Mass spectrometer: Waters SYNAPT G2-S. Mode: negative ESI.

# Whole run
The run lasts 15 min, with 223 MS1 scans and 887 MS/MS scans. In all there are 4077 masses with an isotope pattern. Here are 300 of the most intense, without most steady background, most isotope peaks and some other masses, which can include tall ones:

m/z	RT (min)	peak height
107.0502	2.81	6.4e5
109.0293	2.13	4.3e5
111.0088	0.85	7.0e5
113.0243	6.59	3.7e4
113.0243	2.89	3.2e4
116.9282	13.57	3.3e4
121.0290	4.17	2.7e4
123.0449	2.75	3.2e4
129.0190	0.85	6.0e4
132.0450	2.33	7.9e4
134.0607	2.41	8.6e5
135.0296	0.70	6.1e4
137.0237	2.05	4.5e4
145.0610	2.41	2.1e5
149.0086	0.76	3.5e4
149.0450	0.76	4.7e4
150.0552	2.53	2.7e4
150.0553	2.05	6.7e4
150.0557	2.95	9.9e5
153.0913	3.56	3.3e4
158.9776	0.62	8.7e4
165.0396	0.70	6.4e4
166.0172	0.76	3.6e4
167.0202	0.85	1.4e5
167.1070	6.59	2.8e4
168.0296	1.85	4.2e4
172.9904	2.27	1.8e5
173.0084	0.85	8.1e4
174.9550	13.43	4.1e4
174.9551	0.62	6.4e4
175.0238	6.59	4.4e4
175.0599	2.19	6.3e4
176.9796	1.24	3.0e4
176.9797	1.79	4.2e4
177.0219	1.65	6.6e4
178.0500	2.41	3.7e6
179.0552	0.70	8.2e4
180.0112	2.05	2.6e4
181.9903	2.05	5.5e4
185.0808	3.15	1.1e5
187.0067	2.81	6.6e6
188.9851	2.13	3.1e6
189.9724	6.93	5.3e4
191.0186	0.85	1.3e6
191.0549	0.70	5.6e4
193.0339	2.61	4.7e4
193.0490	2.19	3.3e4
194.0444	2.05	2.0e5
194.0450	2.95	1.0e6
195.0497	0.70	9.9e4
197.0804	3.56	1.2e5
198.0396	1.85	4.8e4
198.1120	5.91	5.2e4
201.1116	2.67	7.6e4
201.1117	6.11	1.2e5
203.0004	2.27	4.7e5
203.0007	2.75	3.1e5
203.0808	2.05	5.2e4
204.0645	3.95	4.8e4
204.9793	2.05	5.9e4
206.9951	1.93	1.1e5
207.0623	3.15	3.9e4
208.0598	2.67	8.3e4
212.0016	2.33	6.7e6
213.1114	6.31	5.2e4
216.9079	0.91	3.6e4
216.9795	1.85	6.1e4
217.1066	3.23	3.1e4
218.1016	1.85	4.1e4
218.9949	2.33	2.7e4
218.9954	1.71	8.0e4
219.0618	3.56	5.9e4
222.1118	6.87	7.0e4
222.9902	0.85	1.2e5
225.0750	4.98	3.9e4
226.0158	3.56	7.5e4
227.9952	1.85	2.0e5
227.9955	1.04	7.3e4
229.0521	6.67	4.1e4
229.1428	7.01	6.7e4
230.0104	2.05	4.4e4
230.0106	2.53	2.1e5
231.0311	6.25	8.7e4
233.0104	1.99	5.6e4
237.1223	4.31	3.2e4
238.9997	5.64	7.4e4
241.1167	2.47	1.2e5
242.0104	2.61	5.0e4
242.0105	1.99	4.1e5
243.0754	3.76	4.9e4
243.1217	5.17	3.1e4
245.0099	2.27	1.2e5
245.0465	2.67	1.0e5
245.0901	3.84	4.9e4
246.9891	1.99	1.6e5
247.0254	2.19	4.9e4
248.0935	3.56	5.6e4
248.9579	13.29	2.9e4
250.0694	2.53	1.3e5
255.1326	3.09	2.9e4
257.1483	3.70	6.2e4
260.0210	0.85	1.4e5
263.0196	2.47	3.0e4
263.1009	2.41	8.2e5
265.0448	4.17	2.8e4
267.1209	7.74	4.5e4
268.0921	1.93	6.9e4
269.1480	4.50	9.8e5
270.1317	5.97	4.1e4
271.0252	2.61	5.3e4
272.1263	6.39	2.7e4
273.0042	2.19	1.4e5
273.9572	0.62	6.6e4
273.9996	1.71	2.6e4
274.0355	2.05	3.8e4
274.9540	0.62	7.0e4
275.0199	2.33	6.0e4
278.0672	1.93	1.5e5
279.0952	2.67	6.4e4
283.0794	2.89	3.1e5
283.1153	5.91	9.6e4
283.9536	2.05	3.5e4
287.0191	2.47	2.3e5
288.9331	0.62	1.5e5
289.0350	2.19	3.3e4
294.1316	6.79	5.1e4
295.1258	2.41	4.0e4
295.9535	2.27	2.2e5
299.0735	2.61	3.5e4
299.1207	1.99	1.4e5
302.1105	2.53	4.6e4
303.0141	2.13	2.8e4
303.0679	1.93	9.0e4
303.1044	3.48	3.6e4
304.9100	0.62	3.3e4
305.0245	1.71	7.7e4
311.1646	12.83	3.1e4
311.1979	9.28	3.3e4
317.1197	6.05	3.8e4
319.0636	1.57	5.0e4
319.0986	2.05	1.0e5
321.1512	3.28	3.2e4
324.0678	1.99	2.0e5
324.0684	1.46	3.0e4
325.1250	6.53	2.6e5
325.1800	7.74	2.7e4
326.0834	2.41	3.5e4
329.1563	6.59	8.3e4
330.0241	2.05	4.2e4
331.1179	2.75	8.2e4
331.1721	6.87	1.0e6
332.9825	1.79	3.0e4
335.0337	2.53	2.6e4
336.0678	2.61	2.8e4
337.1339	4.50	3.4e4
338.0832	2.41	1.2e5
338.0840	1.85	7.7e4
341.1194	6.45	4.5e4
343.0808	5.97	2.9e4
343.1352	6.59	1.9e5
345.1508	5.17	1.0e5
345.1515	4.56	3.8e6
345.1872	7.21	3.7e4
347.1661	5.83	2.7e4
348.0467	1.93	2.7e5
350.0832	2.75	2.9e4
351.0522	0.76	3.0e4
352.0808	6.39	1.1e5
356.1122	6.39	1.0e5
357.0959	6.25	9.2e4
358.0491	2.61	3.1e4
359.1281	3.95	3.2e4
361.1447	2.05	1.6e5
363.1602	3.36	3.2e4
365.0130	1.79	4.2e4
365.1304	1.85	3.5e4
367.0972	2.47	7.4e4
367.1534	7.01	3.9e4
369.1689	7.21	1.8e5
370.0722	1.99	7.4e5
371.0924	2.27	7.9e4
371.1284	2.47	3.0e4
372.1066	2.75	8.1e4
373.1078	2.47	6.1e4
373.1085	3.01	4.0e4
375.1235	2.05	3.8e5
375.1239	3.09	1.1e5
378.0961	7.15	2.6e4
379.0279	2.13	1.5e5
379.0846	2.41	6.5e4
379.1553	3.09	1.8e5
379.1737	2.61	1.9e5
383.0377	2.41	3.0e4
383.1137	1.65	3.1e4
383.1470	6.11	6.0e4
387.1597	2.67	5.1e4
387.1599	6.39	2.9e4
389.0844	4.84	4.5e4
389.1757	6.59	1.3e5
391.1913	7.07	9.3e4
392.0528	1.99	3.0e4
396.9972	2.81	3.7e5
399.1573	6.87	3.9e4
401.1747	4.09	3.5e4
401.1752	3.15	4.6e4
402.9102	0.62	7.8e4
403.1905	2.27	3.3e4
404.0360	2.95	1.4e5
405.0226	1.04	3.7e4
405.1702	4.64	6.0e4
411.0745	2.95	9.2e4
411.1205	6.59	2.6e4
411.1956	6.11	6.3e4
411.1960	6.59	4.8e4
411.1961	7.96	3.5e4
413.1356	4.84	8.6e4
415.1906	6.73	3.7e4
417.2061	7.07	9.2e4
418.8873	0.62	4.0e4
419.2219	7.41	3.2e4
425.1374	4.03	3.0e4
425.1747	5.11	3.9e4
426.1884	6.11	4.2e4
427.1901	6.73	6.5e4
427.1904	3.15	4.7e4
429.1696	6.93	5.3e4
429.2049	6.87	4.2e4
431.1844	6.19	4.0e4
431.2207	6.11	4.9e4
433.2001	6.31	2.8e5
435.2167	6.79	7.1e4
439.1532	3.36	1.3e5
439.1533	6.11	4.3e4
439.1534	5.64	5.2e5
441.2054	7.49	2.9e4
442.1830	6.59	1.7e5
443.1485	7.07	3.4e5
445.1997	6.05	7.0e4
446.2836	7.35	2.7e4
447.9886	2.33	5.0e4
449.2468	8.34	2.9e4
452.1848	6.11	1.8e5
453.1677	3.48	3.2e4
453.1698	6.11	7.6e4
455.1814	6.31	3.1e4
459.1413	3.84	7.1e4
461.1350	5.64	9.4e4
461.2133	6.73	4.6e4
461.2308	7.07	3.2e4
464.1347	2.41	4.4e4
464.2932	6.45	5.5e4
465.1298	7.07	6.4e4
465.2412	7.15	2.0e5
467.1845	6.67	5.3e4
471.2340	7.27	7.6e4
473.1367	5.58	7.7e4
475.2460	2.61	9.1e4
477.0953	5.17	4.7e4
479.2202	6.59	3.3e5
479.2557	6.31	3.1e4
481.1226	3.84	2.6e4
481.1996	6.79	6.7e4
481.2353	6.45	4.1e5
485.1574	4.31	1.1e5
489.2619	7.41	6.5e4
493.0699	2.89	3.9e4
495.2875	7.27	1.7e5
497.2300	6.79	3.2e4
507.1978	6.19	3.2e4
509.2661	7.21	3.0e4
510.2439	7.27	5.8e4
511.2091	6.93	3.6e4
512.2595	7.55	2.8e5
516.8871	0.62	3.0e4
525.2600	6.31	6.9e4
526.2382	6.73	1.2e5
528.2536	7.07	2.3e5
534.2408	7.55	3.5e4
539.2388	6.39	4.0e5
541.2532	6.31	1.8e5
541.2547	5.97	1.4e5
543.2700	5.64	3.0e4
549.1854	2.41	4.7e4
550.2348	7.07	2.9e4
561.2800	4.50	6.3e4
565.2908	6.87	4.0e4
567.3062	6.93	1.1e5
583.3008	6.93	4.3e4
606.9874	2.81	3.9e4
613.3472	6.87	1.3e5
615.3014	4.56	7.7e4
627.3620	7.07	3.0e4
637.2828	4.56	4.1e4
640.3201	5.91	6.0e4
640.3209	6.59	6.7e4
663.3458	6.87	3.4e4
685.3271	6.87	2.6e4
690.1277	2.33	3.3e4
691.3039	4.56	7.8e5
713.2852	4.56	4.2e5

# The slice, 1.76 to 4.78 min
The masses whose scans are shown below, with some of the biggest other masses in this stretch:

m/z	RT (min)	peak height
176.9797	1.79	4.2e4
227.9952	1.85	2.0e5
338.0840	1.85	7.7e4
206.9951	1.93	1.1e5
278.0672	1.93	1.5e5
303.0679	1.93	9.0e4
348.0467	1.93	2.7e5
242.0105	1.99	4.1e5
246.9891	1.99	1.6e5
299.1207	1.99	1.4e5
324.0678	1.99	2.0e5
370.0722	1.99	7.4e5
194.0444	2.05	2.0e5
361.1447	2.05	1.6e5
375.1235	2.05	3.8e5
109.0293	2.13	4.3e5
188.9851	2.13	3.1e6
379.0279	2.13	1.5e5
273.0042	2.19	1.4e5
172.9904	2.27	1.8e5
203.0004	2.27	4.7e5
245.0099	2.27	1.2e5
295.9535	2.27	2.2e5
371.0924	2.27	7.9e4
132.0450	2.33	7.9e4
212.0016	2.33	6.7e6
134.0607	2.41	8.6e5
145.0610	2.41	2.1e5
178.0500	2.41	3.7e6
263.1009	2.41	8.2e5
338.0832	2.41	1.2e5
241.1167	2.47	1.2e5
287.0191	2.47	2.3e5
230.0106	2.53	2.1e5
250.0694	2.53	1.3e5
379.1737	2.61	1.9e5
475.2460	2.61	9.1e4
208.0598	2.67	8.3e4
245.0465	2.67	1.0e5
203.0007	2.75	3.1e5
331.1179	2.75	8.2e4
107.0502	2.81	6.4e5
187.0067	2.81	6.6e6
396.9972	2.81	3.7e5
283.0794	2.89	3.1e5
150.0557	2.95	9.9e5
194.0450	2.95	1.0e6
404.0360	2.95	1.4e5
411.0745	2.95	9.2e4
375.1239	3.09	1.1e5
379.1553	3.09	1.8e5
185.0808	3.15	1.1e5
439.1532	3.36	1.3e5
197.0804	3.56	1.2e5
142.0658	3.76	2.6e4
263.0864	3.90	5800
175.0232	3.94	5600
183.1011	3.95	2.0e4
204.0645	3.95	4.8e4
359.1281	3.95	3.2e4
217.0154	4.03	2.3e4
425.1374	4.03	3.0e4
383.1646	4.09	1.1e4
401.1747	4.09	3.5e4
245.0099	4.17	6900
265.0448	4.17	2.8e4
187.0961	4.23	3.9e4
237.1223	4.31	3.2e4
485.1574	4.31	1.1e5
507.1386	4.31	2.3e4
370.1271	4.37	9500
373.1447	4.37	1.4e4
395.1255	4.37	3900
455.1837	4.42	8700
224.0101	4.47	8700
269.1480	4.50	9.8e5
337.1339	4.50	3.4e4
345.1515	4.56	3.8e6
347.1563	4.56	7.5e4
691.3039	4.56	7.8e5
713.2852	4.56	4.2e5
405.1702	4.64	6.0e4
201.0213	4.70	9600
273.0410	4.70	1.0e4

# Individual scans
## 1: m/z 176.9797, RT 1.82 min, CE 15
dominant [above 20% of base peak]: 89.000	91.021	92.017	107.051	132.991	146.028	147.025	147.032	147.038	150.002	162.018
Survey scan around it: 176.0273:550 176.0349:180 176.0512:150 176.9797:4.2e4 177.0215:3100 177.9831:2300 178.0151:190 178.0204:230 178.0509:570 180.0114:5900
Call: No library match. No confident formula. Neutral losses: CO2 to 132.991.

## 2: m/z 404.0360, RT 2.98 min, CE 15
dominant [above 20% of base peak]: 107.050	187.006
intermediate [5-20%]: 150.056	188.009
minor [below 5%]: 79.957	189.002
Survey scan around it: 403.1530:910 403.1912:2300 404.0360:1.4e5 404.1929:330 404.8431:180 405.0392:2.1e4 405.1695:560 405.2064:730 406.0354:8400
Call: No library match. Formula candidates: C17H14N3O5S2- 0.09.

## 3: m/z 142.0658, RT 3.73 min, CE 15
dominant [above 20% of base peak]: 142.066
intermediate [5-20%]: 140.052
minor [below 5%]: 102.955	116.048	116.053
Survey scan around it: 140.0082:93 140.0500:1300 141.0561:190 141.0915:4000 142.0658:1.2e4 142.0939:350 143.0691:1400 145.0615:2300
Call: Ion formula C10H8N-; adduct and structure open. A better scan would help confirm this.

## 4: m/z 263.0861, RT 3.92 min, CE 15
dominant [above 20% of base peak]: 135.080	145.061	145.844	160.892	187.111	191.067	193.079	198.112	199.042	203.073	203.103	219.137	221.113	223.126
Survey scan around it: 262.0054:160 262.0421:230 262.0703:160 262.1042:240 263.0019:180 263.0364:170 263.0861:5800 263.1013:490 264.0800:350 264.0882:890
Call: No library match. No confident formula.

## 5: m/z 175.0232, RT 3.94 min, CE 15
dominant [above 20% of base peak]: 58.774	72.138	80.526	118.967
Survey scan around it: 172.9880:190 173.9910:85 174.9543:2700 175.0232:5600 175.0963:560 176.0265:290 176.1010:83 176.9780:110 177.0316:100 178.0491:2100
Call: Tentative composition C6H7O6-. A better scan would help confirm this. Some main peaks are unassigned, so the spectrum may be mixed.

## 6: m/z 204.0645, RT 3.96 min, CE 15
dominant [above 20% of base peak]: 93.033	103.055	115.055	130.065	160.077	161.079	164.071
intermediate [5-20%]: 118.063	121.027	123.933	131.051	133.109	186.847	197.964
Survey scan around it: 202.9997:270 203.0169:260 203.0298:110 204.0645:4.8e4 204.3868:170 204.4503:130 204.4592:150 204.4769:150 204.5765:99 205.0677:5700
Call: Ion formula C11H10NO3-; adduct and structure open. A better scan would help confirm this.
Peak formulas, by exact mass:
160.077: C10H10NO- loss of CO2
131.051: C9H7O- loss of C2H3NO2
115.055: C9H7- loss of C2H3NO3
103.055: C8H7- loss of C3H3NO3
93.033: C6H5O- loss of C5H5NO2

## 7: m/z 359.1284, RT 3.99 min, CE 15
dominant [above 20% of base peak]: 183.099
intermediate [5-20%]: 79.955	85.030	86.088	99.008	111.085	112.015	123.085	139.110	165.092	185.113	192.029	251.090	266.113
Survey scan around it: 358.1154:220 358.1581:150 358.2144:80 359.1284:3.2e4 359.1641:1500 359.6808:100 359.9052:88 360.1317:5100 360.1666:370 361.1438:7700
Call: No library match. No confident formula.

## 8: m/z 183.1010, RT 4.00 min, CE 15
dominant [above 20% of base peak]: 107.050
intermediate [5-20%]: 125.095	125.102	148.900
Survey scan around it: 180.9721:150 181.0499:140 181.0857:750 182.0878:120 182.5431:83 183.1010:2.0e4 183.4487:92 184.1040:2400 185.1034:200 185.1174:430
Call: Ion formula C10H15O3-; adduct and structure open. A better scan would help confirm this.
Peak formulas, by exact mass:
107.050: C7H7O- loss of C3H8O2
Candidates for C10H16O3 [M-H]-, with the chance of each:
CC1C(C(=O)O)CCC2OCCC21, p=0.08
CC1COC2CCCC(C(=O)O)C12, p=0.05
3-(1-methyl-2-oxocyclohexyl)propanoic acid, CC1(CCC(=O)O)CCCCC1=O, p=0.04
2-hydroxy-4-isopropenylcyclohexanecarboxylic acid, C=C(C)C1CCC(C(=O)O)C(O)C1, p=0.04
not listed, p=0.79

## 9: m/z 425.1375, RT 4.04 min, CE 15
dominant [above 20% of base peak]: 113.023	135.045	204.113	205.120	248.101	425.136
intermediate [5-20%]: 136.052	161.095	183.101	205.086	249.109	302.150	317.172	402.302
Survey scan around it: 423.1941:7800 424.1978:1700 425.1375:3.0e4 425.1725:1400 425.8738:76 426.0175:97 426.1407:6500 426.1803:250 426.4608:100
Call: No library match. No confident formula.

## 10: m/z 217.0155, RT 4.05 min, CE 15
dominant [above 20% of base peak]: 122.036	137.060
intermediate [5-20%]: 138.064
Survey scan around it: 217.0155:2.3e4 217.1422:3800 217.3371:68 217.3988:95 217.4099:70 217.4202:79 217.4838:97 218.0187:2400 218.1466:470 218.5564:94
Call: C8H9O5S-; most likely C8H10O5S as [M-H]-. No structure assigned. Likely class: Organic sulfuric acids and derivatives. A better scan would help confirm this.
Peak formulas, by exact mass:
137.060: C8H9O2- loss of SO3
Candidates for C8H10O5S [M-H]-, with the chance of each:
(5-ethyl-2-hydroxyphenyl)oxidanesulfonic acid, CCc1ccc(O)c(OS(=O)(=O)O)c1, p=0.14
2-methoxy-4-methylphenol sulfate, COc1cc(C)ccc1OS(=O)(=O)O, p=0.07
not listed, p=0.79

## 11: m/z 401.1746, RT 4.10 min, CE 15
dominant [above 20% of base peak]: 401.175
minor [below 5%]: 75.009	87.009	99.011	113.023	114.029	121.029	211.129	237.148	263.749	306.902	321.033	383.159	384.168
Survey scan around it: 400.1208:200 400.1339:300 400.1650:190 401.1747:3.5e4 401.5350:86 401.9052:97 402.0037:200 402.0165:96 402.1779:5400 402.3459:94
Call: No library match. No confident formula.

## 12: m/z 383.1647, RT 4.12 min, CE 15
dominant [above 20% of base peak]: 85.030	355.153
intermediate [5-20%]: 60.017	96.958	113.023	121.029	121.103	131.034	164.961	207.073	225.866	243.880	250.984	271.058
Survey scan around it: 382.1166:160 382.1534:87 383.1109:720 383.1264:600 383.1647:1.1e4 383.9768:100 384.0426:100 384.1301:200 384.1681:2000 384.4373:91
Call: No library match. No confident formula.

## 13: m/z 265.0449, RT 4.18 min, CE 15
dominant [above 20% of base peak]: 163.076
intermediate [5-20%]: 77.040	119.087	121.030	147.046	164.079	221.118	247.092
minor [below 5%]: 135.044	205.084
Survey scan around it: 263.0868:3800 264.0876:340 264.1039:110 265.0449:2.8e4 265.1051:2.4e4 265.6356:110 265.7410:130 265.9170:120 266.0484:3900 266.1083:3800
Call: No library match. Formula candidates: C14H11ClFO2- 0.14.

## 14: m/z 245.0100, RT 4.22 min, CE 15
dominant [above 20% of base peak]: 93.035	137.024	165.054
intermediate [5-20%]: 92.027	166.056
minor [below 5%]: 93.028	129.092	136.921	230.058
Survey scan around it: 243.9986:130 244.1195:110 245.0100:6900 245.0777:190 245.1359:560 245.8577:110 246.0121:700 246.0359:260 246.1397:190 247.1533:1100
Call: Ion formula C9H9O6S-; adduct and structure open. A better scan would help confirm this.

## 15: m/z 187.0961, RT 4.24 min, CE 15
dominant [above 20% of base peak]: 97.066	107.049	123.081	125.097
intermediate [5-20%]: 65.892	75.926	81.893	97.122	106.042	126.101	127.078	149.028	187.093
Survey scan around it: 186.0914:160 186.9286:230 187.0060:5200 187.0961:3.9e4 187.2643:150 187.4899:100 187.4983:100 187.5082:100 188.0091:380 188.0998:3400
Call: C9H15O4-; most likely C9H16O4 as [M-H]-. No structure assigned. A better scan would help confirm this.
Peak formulas, by exact mass:
127.078: C7H11O2- loss of C2H4O2
125.097: C8H13O- loss of CH2O3
123.081: C8H11O- loss of CH2O2 + H2O
107.049: C7H7O-
97.066: C6H9O- loss of C3H6O3
Candidates for C9H16O4 [M-H]-, with the chance of each:
Azelaic acid, O=C(O)CCCCCCCC(=O)O, p=0.31
not listed, p=0.69

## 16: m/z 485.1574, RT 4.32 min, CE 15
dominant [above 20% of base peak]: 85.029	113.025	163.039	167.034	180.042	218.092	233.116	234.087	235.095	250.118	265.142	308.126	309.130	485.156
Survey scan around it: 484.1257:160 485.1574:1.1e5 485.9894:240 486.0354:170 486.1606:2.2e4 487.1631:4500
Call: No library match. No confident formula.

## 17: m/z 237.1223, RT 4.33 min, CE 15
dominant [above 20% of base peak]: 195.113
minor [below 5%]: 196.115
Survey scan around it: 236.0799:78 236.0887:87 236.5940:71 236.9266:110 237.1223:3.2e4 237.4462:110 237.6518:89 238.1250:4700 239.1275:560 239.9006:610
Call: C12H17N2O3-; most likely C12H18N2O3 as [M-H]-. No structure assigned. Likely class: Carboxylic acids and derivatives.
Peak formulas, by exact mass:
195.113: C10H15N2O2- loss of C2H2O
Candidates for C12H18N2O3 [M-H]-, with the chance of each:
CC(=O)NC(CCCCn1cccc1)C(=O)O (in silico), p=0.20
not listed, p=0.80

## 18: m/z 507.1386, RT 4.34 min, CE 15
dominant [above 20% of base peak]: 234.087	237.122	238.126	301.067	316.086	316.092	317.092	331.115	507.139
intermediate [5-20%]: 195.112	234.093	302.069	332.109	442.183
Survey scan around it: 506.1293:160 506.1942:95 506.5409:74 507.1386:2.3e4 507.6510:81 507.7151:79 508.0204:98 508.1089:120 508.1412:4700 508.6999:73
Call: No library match. No confident formula.

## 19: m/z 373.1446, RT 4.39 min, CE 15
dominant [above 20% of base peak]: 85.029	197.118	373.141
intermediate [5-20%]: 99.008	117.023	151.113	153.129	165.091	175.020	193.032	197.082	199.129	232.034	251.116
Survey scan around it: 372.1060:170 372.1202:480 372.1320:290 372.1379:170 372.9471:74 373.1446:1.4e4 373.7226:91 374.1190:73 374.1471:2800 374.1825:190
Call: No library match. No confident formula.

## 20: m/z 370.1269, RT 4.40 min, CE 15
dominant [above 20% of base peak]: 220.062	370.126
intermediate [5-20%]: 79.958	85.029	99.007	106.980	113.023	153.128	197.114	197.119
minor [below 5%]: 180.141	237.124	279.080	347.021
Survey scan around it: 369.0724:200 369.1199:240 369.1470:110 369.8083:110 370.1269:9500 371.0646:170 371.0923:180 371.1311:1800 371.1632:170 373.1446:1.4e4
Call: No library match. No confident formula.

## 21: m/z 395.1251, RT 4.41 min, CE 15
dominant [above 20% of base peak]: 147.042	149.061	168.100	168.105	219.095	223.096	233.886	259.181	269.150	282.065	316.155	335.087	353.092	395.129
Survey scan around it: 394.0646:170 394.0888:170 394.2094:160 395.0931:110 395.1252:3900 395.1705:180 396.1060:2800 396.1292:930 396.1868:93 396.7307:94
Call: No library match. No confident formula. Neutral losses: C6H8O6 to 219.095.

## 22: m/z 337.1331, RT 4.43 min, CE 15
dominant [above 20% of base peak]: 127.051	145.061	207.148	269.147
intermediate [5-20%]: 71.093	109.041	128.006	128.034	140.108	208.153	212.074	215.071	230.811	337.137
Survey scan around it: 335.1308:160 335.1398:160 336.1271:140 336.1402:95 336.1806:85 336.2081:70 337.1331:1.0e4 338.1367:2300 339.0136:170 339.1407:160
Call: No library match. No confident formula.

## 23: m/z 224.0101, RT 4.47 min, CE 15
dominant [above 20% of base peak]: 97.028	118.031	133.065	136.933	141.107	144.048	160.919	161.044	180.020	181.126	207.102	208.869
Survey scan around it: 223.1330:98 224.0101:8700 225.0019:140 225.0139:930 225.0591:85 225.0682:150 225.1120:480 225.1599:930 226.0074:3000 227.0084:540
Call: Ion formula C10H7ClNO3-; adduct and structure open. A better scan would help confirm this. Some main peaks are unassigned, so the spectrum may be mixed.

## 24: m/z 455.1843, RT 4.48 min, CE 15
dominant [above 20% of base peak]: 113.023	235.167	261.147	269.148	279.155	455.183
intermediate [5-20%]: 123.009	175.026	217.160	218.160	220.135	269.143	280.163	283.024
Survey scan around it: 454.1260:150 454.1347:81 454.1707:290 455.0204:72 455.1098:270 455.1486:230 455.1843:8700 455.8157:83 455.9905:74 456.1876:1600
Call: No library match. Formula candidates: C24H27N2O7- 0.24; C21H31N2O7S- 0.13. Neutral losses: C6H8O6 to 279.155.

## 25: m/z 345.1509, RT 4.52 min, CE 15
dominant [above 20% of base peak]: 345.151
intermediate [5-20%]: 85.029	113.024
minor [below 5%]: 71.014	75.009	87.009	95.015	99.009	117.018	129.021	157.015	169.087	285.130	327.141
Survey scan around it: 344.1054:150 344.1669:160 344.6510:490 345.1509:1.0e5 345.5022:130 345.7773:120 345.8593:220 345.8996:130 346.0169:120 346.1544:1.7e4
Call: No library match. Formula candidates: C11H25N2O10- 0.16. Neutral losses: H2O to 327.141, C2H4O2 to 285.130.

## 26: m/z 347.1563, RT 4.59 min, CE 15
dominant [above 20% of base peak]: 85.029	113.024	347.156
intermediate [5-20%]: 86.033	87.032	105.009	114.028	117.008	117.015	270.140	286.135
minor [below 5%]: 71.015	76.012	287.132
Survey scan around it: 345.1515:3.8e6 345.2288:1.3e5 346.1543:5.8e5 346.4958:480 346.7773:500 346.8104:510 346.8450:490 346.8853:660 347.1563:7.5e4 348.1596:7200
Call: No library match. No confident formula.

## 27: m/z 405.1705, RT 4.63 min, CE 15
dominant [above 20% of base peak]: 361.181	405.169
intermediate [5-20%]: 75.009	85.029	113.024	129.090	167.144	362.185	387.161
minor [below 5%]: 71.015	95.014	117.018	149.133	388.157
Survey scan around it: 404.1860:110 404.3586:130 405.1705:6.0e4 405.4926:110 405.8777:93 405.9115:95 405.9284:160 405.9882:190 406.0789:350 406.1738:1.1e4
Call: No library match. No confident formula. Neutral losses: H2O to 387.161, CO2 to 361.181.

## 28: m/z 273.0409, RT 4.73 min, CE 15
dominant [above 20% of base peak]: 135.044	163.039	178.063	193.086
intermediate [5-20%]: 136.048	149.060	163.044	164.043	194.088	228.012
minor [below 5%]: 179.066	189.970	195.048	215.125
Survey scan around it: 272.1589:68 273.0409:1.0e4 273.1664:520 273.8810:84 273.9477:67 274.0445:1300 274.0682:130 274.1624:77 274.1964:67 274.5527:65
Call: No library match. No confident formula. Neutral losses: SO3 to 193.086.

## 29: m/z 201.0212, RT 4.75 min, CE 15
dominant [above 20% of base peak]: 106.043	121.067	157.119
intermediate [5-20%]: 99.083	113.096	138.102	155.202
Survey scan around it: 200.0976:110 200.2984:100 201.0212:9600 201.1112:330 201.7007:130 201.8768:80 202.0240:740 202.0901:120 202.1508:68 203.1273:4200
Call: Tentative composition C8H9O4S-. A better scan would help confirm this.
Peak formulas, by exact mass:
121.067: C8H9O- loss of SO3
Candidates for C8H10O4S [M-H]-, with the chance of each:
4-ethylphenyl hydrogen sulfate, CCc1ccc(OS(=O)(=O)O)cc1, p=0.07
3-ethylphenyl sulfate, CCc1cccc(OS(=O)(=O)O)c1, p=0.06
not listed, p=0.87

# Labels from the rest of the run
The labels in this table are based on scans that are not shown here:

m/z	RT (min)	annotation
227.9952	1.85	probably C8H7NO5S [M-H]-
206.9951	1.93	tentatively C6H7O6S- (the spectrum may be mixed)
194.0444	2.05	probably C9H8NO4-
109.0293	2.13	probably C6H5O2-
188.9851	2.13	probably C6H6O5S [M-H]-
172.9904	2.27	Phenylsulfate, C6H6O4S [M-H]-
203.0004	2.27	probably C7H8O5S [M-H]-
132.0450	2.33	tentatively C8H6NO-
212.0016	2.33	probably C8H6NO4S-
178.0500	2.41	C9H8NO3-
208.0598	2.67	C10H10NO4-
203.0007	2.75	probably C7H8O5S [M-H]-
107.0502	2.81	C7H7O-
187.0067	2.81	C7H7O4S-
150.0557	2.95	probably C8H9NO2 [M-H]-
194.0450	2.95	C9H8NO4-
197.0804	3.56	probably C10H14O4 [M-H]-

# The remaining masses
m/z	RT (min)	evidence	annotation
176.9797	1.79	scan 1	unknown
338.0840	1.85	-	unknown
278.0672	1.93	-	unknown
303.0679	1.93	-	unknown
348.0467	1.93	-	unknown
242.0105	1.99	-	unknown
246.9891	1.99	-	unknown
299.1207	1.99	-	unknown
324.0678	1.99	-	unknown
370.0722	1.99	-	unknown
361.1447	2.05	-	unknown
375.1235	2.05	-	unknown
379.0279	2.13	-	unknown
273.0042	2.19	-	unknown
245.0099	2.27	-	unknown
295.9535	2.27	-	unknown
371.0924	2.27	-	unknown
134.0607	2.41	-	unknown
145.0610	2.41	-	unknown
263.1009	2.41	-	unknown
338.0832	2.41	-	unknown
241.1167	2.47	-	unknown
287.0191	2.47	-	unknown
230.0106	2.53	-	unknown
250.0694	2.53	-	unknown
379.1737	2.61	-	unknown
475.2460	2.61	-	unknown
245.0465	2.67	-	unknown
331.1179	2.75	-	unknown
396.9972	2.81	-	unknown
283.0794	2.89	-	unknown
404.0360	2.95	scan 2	unknown
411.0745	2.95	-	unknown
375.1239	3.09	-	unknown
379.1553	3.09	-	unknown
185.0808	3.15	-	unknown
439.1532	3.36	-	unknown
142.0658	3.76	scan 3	probably C10H8N-
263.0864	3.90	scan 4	unknown
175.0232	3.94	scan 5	tentatively C6H7O6- (the spectrum may be mixed)
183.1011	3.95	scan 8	probably C10H15O3-
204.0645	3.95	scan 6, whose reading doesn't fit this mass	unknown
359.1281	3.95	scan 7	unknown
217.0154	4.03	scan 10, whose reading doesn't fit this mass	unknown
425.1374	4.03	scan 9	unknown
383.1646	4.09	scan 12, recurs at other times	unknown (perhaps background, or a peak's tail)
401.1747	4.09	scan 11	unknown
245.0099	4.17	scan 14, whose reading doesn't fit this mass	unknown
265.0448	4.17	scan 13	unknown
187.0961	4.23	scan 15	probably C9H16O4 [M-H]-
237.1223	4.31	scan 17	probably C12H18N2O3 [M-H]-
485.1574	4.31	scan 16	unknown
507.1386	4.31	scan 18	unknown
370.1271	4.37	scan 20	unknown
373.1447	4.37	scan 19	unknown
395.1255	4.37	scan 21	unknown
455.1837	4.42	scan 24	unknown
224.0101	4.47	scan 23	probably C10H7ClNO3- (the spectrum may be mixed)
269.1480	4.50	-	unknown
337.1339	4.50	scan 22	unknown
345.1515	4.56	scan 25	unknown
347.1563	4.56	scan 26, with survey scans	probably an isotope peak of 345.1515
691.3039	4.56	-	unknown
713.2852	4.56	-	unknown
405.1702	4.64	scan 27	unknown
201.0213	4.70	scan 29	tentatively C8H9O4S-
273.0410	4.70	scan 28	unknown